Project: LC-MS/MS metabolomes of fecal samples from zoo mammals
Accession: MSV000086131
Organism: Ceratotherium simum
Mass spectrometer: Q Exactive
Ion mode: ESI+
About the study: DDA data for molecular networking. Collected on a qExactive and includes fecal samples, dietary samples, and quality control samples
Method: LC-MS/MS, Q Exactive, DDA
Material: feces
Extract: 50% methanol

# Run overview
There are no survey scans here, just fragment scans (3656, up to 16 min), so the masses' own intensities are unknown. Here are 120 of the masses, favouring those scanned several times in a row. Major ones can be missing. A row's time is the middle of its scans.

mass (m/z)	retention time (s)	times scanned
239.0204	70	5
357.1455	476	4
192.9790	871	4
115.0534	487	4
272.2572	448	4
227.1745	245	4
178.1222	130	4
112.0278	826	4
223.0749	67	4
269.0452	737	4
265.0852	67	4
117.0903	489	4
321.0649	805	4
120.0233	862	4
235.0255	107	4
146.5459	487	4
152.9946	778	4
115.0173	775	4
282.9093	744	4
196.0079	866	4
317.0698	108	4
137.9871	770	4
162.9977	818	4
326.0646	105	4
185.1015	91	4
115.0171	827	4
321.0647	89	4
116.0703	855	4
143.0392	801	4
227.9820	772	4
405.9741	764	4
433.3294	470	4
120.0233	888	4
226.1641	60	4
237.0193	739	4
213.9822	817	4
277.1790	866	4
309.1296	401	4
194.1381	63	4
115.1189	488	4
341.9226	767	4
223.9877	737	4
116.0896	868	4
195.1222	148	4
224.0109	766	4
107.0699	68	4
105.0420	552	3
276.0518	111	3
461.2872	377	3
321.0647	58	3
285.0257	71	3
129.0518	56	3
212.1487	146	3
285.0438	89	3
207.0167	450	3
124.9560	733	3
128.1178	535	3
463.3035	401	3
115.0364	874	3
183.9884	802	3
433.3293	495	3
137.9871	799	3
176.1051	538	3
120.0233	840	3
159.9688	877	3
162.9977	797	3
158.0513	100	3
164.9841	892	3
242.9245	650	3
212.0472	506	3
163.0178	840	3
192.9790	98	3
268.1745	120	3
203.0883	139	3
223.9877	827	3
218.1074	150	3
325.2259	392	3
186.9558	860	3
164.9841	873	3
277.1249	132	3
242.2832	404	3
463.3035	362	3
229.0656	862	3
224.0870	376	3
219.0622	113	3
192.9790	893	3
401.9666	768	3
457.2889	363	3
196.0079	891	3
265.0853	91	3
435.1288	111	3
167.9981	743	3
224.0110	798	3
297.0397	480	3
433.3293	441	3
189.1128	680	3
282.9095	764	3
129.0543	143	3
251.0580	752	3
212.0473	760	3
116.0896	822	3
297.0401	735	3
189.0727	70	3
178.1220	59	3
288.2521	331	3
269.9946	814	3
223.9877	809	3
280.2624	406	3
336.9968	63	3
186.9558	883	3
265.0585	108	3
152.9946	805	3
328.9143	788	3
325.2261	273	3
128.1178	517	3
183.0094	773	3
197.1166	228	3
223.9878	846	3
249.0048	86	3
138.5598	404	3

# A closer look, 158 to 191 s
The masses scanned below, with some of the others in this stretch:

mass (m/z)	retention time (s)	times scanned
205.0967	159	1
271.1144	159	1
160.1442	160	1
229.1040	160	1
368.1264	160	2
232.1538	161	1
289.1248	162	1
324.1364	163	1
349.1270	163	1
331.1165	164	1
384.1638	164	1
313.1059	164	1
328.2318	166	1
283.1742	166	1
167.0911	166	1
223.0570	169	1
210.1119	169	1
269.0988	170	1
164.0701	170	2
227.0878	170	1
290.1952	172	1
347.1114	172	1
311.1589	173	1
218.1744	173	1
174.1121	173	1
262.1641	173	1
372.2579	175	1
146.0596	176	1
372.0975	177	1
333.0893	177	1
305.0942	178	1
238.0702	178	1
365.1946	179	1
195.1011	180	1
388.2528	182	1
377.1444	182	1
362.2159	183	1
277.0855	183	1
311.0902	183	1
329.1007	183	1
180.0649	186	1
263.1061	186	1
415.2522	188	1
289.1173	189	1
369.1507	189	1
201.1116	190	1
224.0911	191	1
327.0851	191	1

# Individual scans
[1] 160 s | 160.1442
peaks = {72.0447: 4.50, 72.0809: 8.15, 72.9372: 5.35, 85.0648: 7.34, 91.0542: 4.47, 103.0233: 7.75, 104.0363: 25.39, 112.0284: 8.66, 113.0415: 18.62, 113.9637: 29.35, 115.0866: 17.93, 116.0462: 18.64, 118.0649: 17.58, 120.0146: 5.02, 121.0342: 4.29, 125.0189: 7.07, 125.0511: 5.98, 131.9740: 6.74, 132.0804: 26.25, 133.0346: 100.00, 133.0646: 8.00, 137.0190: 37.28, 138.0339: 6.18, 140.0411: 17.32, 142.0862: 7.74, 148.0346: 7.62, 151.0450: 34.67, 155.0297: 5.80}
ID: Losses from the precursor: C2H7N to 115.0866. Fragments with one fitting formula: 115.0866 C5H11N2O+, 85.0648 C5H9O+, 72.0809 C4H10N+. No formula scored well. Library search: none.

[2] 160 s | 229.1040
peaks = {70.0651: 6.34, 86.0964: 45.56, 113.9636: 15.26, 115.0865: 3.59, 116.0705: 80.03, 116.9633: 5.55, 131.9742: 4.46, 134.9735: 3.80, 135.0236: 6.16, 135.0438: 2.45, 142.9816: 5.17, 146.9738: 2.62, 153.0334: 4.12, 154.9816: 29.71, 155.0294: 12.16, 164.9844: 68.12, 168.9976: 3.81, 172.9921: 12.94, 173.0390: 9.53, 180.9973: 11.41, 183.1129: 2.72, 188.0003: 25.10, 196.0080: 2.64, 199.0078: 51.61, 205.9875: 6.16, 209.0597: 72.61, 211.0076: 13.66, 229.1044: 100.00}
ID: Fragments with one fitting formula: 86.0964 C5H12N+, 70.0651 C4H8N+. No formula scored well. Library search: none.

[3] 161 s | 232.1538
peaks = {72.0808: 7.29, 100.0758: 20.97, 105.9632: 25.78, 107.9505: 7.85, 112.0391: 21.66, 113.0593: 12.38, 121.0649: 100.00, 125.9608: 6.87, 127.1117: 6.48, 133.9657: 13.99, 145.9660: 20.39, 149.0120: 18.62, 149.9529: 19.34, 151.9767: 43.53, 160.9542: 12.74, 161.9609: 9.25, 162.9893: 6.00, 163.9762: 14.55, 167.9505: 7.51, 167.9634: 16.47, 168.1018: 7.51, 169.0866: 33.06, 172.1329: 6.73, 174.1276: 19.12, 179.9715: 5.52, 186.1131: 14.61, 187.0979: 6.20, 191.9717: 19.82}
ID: Ion formula C11H22NO4+; adduct and structure open.

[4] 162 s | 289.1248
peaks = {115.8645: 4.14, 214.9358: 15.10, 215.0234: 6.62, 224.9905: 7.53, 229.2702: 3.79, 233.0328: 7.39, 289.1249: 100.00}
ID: Ion formula C11H22NaO7+; adduct and structure open. Another ion of the same compound would help confirm this.

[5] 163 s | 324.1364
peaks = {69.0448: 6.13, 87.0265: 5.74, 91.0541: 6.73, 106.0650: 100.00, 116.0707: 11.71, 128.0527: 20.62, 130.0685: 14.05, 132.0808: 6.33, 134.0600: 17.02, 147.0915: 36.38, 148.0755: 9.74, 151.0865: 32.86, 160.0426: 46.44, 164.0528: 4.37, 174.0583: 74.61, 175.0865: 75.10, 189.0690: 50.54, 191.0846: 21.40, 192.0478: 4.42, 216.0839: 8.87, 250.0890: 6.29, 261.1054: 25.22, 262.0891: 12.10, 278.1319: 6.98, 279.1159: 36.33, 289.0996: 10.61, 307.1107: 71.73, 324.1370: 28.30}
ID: [M+H]+ of C15H21N3O3S, probably CC1(C)SC(CNC(=O)C(N)c2ccccc2)NC1C(=O)O. Estimated probability 0.71. Class: Carboxylic acids and derivatives.
Assigned peaks: 324.1370 C15H22N3O3S+ precursor; 307.1107 C15H19N2O3S+ (loss of NH3); 289.0996 C15H17N2O2S+ (loss of H2O + NH3); 279.1159 C14H19N2O2S+ (loss of CH3NO); 278.1319 C14H20N3OS+ (loss of CH2O2); 262.0891 C14H16NO2S+ (loss of CH6N2O); 261.1054 C14H17N2OS+ (loss of CH5NO2); 250.0890 C13H16NO2S+ (loss of C2H6N2O); 216.0839 C13H14NS+; 192.0478 C10H10NOS+; 191.0846 C7H15N2O2S+ from *NCC1NC(C(=O)O)C(C)(C)S1; 189.0690 C7H13N2O2S+ from *NCC1NC(C(=O)O)C(C)(C)S1; 175.0865 C10H11N2O+; 174.0583 C7H12NO2S+ from *CC1NC(C(=O)O)C(C)(C)S1; 164.0528 C9H10NS+; 160.0426 C6H10NO2S+ from *C1NC(C(=O)O)C(C)(C)S1; 151.0865 C8H11N2O+ from *NC(=O)C(N)c1ccccc1; 148.0755 C9H10NO+; 147.0915 C9H11N2+; 134.0600 C8H8NO+ from *C(=O)C(N)c1ccccc1; 132.0808 C9H10N+; 130.0685 C6H12NS+; 128.0527 C6H10NS+; 116.0707 C5H10NO2+; 106.0650 C7H8N+ from *C(N)c1ccccc1; 91.0541 C7H7+ benzyl/tropylium; 87.0265 C4H7S+; 69.0448 C3H5N2+
Possible structures for C15H21N3O3S [M+H]+ (probability): CC1(C)SC(CNC(=O)C(N)c2ccccc2)NC1C(=O)O 0.71; not listed 0.29

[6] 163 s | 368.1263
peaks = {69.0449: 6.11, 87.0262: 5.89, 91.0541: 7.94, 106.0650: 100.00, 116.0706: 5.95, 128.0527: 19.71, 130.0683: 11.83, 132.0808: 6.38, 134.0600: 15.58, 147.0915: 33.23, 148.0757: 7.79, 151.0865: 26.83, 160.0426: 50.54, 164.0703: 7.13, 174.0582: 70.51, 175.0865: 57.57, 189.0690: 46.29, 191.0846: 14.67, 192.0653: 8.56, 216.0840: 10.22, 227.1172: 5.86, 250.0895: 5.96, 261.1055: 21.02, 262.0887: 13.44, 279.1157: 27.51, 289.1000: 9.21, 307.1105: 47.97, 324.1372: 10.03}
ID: Tentatively CC1(C)SC(C(NC(=O)C(N)c2ccccc2)C(=O)O)NC1C(=O)O or a related isomer (C16H21N3O5S, [M+H]+). Estimated probability 0.60. Class: Carboxylic acids and derivatives.
Assigned peaks: 324.1372 C15H22N3O3S+ (loss of CO2); 307.1105 C15H19N2O3S+ (loss of CH3NO2); 289.1000 C15H17N2O2S+ (loss of CH5NO3); 279.1157 C14H19N2O2S+ (loss of C2H3NO3); 262.0887 C14H16NO2S+; 261.1055 C14H17N2OS+; 250.0895 C13H16NO2S+; 227.1172 C14H15N2O+; 216.0840 C13H14NS+; 192.0653 C10H10NO3+; 175.0865 C10H11N2O+; 174.0582 C7H12NO2S+; 164.0703 C9H10NO2+; 160.0426 C6H10NO2S+; 151.0865 C8H11N2O+; 148.0757 C9H10NO+; 147.0915 C9H11N2+; 134.0600 C8H8NO+; 132.0808 C9H10N+; 130.0683 C6H12NS+; 128.0527 C6H10NS+; 116.0706 C5H10NO2+; 106.0650 C7H8N+; 91.0541 C7H7+; 87.0262 C4H7S+; 69.0449 C3H5N2+

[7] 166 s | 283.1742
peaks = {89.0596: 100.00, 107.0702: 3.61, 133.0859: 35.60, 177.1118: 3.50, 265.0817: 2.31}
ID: [M+H]+ of C12H26O7, probably Hexaethylene glycol, OCCOCCOCCOCCOCCOCCO. Estimated probability 0.83. Class: Organooxygen compounds.
Assigned peaks: 133.0859 C6H13O3+ from *CCOCCOCCO; 89.0596 C4H9O2+ from *CCOCCO
Possible structures for C12H26O7 [M+H]+ (probability): Hexaethylene glycol, OCCOCCOCCOCCOCCOCCO 0.83; not listed 0.17

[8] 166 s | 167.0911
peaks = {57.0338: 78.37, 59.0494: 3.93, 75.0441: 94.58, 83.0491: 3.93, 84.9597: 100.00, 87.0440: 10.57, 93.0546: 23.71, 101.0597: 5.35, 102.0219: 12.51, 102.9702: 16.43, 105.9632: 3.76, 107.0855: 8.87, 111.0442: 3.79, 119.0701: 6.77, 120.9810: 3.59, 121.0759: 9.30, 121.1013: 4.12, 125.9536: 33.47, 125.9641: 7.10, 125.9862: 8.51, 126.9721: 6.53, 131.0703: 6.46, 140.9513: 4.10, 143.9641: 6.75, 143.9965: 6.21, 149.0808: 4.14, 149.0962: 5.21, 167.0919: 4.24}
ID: C6H15O5+; most likely C6H14O5 as [M+H]+. No structure assigned. Estimated probability 0.96.
Assigned peaks: 167.0919 C6H15O5+ precursor; 149.0808 C6H13O4+ (loss of H2O); 131.0703 C6H11O3+ (loss of 2 H2O); 119.0701 C5H11O3+ (loss of CH4O2); 101.0597 C5H9O2+; 93.0546 C3H9O3+ (loss of C3H6O2); 87.0440 C4H7O2+; 75.0441 C3H7O2+ (loss of C3H8O3); 57.0338 C3H5O+
Possible structures for C6H14O5 [M+H]+ (probability): Diglycerol, OCC(O)COCC(O)CO 0.41; 2-(2,3-dihydroxypropoxy)propane-1,3-diol, OCC(O)COC(CO)CO 0.04; 2-(1,3-dihydroxypropan-2-yloxy)propane-1,3-diol, OCC(CO)OC(CO)CO 0.03; not listed 0.52

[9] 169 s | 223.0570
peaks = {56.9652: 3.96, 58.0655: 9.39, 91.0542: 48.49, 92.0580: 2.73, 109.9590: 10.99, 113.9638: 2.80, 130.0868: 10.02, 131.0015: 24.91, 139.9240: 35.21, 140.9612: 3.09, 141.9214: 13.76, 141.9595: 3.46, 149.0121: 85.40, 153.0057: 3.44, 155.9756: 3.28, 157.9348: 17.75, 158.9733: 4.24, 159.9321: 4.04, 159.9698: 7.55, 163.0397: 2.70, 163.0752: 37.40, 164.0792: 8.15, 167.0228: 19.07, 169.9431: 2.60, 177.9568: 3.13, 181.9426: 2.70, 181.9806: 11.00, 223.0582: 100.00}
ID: Ion formula C9H12NaO5+; adduct and structure open. Another ion of the same compound would help confirm this. Much of the strong signal is not assigned to this ion.

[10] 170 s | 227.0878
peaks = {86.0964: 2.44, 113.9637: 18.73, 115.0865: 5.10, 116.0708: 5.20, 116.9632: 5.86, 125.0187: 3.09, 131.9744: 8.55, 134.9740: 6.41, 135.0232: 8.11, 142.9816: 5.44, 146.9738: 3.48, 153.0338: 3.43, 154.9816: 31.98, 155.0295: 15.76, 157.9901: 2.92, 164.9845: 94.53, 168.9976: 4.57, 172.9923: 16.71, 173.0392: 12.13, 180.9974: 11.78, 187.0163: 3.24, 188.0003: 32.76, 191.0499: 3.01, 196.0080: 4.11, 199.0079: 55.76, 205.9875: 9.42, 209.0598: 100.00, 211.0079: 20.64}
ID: No formula scored well. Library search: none.

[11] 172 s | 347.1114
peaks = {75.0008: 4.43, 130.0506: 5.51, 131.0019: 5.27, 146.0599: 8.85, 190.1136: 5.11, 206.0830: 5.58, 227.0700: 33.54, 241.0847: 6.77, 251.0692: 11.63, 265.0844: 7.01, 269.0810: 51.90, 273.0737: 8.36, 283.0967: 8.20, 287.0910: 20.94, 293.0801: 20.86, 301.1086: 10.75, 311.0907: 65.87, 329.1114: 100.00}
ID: C18H19O7+; most likely C18H18O7 as [M+H]+. No structure assigned. Estimated probability 0.96.
Assigned peaks: 311.0907 C18H15O5+ (loss of 2 H2O); 293.0801 C18H13O4+ (loss of 3 H2O); 287.0910 C16H15O5+ (loss of C2H4O2); 283.0967 C17H15O4+ (loss of CH2O2 + H2O); 269.0810 C16H13O4+ (loss of C2H6O3); 251.0692 C16H11O3+; 227.0700 C14H11O3+

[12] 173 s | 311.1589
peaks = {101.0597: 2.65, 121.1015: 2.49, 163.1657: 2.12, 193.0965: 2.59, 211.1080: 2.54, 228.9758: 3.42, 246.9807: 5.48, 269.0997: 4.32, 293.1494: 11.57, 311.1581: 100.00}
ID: Losses from the precursor: H2O to 293.1494. Fragments with one fitting formula: 121.1015 C9H13+, 101.0597 C5H9O2+. No formula scored well. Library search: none.

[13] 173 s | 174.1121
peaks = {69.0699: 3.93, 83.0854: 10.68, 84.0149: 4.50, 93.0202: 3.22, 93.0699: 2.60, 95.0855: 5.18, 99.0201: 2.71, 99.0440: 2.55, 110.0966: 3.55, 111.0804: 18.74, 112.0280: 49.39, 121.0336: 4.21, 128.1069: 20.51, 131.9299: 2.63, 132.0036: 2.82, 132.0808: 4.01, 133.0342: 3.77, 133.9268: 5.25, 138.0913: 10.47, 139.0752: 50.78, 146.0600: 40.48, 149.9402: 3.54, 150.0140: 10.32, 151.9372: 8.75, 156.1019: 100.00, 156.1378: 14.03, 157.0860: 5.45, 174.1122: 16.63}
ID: C8H16NO3+; most likely C8H15NO3 as [M+H]+. No structure assigned. Estimated probability 0.83.
Assigned peaks: 174.1122 C8H16NO3+ precursor; 157.0860 C8H13O3+ (loss of NH3); 156.1019 C8H14NO2+ (loss of H2O); 139.0752 C8H11O2+ (loss of H2O + NH3); 138.0913 C8H12NO+ (loss of 2 H2O); 128.1069 C7H14NO+ (loss of CH2O2); 111.0804 C7H11O+ (loss of CH5NO2); 95.0855 C7H11+ (loss of CH5NO3); 83.0854 C6H11+ (loss of C2H5NO3)

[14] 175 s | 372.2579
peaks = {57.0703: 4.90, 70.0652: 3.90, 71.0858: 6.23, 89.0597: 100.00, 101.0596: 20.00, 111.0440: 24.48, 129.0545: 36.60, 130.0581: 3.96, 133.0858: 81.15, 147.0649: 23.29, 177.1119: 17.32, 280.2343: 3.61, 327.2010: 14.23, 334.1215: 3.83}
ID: C16H38NO8+; most likely C16H34O8 as [M+NH4]+. No structure assigned. This scan alone may not settle the call. Estimated probability 0.92.
Assigned peaks: 327.2010 C14H31O8+ (loss of C2H7N); 177.1119 C8H17O4+; 147.0649 C6H11O4+; 133.0858 C6H13O3+; 129.0545 C6H9O3+; 111.0440 C6H7O2+; 101.0596 C5H9O2+; 89.0597 C4H9O2+; 71.0858 C5H11+; 57.0703 C4H9+
Possible structures for C16H34O8 [M+NH4]+ (probability): CCOCCOCCOCCOCCOCCOCCOCCO 0.29; not listed 0.71

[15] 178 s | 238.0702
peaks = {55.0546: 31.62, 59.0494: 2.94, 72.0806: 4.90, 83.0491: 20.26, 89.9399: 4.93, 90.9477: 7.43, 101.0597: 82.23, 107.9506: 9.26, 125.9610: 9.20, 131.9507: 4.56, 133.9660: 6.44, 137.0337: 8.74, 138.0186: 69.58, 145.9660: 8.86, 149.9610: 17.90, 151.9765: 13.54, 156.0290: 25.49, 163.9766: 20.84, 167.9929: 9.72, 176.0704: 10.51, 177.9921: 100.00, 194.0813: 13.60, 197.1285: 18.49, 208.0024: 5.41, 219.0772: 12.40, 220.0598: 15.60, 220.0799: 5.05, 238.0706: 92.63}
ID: Tentative composition C11H12NO5+. Estimated probability 0.81.
Assigned peaks: 238.0706 C11H12NO5+ precursor; 220.0598 C11H10NO4+ (loss of H2O); 194.0813 C10H12NO3+ (loss of CO2); 176.0704 C10H10NO2+ (loss of CH2O3); 156.0290 C6H6NO4+ (loss of C5H6O); 138.0186 C6H4NO3+; 101.0597 C5H9O2+; 83.0491 C5H7O+; 55.0546 C4H7+

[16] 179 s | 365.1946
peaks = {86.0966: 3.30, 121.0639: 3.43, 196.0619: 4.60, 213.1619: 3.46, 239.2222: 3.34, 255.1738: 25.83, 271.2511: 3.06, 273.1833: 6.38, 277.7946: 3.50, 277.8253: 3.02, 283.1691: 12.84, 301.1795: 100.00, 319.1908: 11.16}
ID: C20H29O6+; most likely C20H28O6 as [M+H]+. No structure assigned. Estimated probability 0.72.
Assigned peaks: 319.1908 C19H27O4+ (loss of CH2O2); 301.1795 C19H25O3+ (loss of CH2O2 + H2O); 283.1691 C19H23O2+; 255.1738 C18H23O+

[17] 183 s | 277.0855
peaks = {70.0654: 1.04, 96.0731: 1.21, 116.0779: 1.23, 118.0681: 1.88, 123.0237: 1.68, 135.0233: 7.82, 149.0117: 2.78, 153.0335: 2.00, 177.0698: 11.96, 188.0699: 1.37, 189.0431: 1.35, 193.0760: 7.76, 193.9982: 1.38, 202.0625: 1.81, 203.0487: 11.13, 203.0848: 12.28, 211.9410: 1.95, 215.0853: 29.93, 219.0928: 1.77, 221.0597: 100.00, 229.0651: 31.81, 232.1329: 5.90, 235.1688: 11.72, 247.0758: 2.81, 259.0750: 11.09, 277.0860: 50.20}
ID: Losses from the precursor: H2O to 259.0750, C2H2O3 to 203.0848. Ranked ion formulas (unconfirmed): C18H13O3+ 0.89. Assuming C18H13O3+: peaks explained: 259.0750 C18H11O2+, 229.0651 C17H9O+, 221.0597 C15H9O2+, 215.0853 C17H11+, 203.0848 C16H11+, 177.0698 C14H9+. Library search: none.

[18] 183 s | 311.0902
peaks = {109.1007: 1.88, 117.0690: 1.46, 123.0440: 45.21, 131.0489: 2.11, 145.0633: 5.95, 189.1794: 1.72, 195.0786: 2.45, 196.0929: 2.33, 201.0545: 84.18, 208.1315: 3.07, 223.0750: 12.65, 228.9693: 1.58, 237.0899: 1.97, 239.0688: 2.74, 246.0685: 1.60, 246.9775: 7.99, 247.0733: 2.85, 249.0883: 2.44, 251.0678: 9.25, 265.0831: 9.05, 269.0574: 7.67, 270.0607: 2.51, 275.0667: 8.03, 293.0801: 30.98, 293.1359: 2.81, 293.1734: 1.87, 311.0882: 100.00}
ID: Losses from the precursor: H2O to 293.0801. Fragments with one fitting formula: 123.0440 C7H7O2+. No formula scored well. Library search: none.

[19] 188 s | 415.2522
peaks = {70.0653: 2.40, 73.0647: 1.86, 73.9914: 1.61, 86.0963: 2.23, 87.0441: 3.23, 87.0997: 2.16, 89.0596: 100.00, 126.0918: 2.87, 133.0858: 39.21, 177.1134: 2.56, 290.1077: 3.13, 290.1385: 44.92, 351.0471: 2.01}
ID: Tentatively Nonaethylene glycol, OCCOCCOCCOCCOCCOCCOCCOCCOCCO (C18H38O10, [M+H]+). Estimated probability 0.61.
Assigned peaks: 133.0858 C6H13O3+; 89.0596 C4H9O2+
Possible structures for C18H38O10 [M+H]+ (probability): Nonaethylene glycol, OCCOCCOCCOCCOCCOCCOCCOCCOCCO 0.61; not listed 0.39

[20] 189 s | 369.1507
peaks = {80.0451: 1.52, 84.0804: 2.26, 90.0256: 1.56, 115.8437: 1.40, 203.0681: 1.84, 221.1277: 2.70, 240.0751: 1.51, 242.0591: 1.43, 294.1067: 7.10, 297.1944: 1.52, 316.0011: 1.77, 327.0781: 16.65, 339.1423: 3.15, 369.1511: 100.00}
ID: Losses from the precursor: CH2O to 339.1423. Fragments with one fitting formula: 84.0804 C5H10N+. No formula scored well. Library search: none.

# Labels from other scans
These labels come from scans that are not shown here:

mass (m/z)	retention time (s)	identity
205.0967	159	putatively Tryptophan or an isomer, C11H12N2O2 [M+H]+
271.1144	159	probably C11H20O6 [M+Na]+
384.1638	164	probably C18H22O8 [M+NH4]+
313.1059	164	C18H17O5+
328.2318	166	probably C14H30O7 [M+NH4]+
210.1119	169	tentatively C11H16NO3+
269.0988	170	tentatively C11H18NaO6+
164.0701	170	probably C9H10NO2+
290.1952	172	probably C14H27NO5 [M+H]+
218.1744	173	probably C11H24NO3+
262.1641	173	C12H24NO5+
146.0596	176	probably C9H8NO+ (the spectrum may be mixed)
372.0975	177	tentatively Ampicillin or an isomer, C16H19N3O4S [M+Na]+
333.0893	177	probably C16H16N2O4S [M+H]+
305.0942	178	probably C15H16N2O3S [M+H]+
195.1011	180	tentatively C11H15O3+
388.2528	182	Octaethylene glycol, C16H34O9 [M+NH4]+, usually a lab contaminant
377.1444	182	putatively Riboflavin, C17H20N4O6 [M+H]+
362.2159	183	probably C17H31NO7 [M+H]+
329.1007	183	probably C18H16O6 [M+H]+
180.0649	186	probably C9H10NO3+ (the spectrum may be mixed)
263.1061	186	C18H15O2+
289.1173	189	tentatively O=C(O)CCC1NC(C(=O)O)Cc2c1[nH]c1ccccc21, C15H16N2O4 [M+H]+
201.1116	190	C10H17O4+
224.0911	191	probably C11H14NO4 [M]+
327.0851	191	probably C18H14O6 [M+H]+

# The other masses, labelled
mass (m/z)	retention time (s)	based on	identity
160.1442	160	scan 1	no label
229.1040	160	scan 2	no label
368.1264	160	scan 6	tentatively CC1(C)SC(C(NC(=O)C(N)c2ccccc2)C(=O)O)NC1C(=O)O or an isomer, C16H21N3O5S [M+H]+
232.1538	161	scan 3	probably C11H22NO4+
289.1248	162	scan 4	probably C11H22NaO7+
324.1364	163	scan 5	likely CC1(C)SC(CNC(=O)C(N)c2ccccc2)NC1C(=O)O, C15H21N3O3S [M+H]+
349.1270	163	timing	probably [M+H-H2O]+ of the molecule that gives 384.1638 (C18H22O8)
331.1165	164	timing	probably [M+H-2H2O]+ of the molecule that gives 384.1638 (C18H22O8)
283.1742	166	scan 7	likely Hexaethylene glycol, C12H26O7 [M+H]+, usually a lab contaminant
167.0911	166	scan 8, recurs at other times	probably C6H14O5 [M+H]+ (perhaps background, or a peak's tail)
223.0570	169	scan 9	probably C9H12NaO5+ (the spectrum may be mixed)
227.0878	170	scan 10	no label
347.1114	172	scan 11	probably C18H18O7 [M+H]+
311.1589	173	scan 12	no label
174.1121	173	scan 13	probably C8H15NO3 [M+H]+
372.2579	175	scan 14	probably C16H34O8 [M+NH4]+
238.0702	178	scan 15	tentatively C11H12NO5+
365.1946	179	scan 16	probably C20H28O6 [M+H]+
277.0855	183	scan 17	no label
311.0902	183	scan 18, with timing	probably [M+H-H2O]+ of the molecule that gives 329.1007 (C18H16O6)
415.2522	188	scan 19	tentatively Nonaethylene glycol, C18H38O10 [M+H]+, usually a lab contaminant
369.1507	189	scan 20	no label

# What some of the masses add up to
- At 164 s, 3 masses probably come from one molecule, C18H22O8: 384.1638 [M+NH4]+, 349.1270 [M+H-H2O]+ and 331.1165 [M+H-2H2O]+.
- At 183 s, 2 masses probably come from one molecule, C18H16O6: 329.1007 [M+H]+ and 311.0902 [M+H-H2O]+.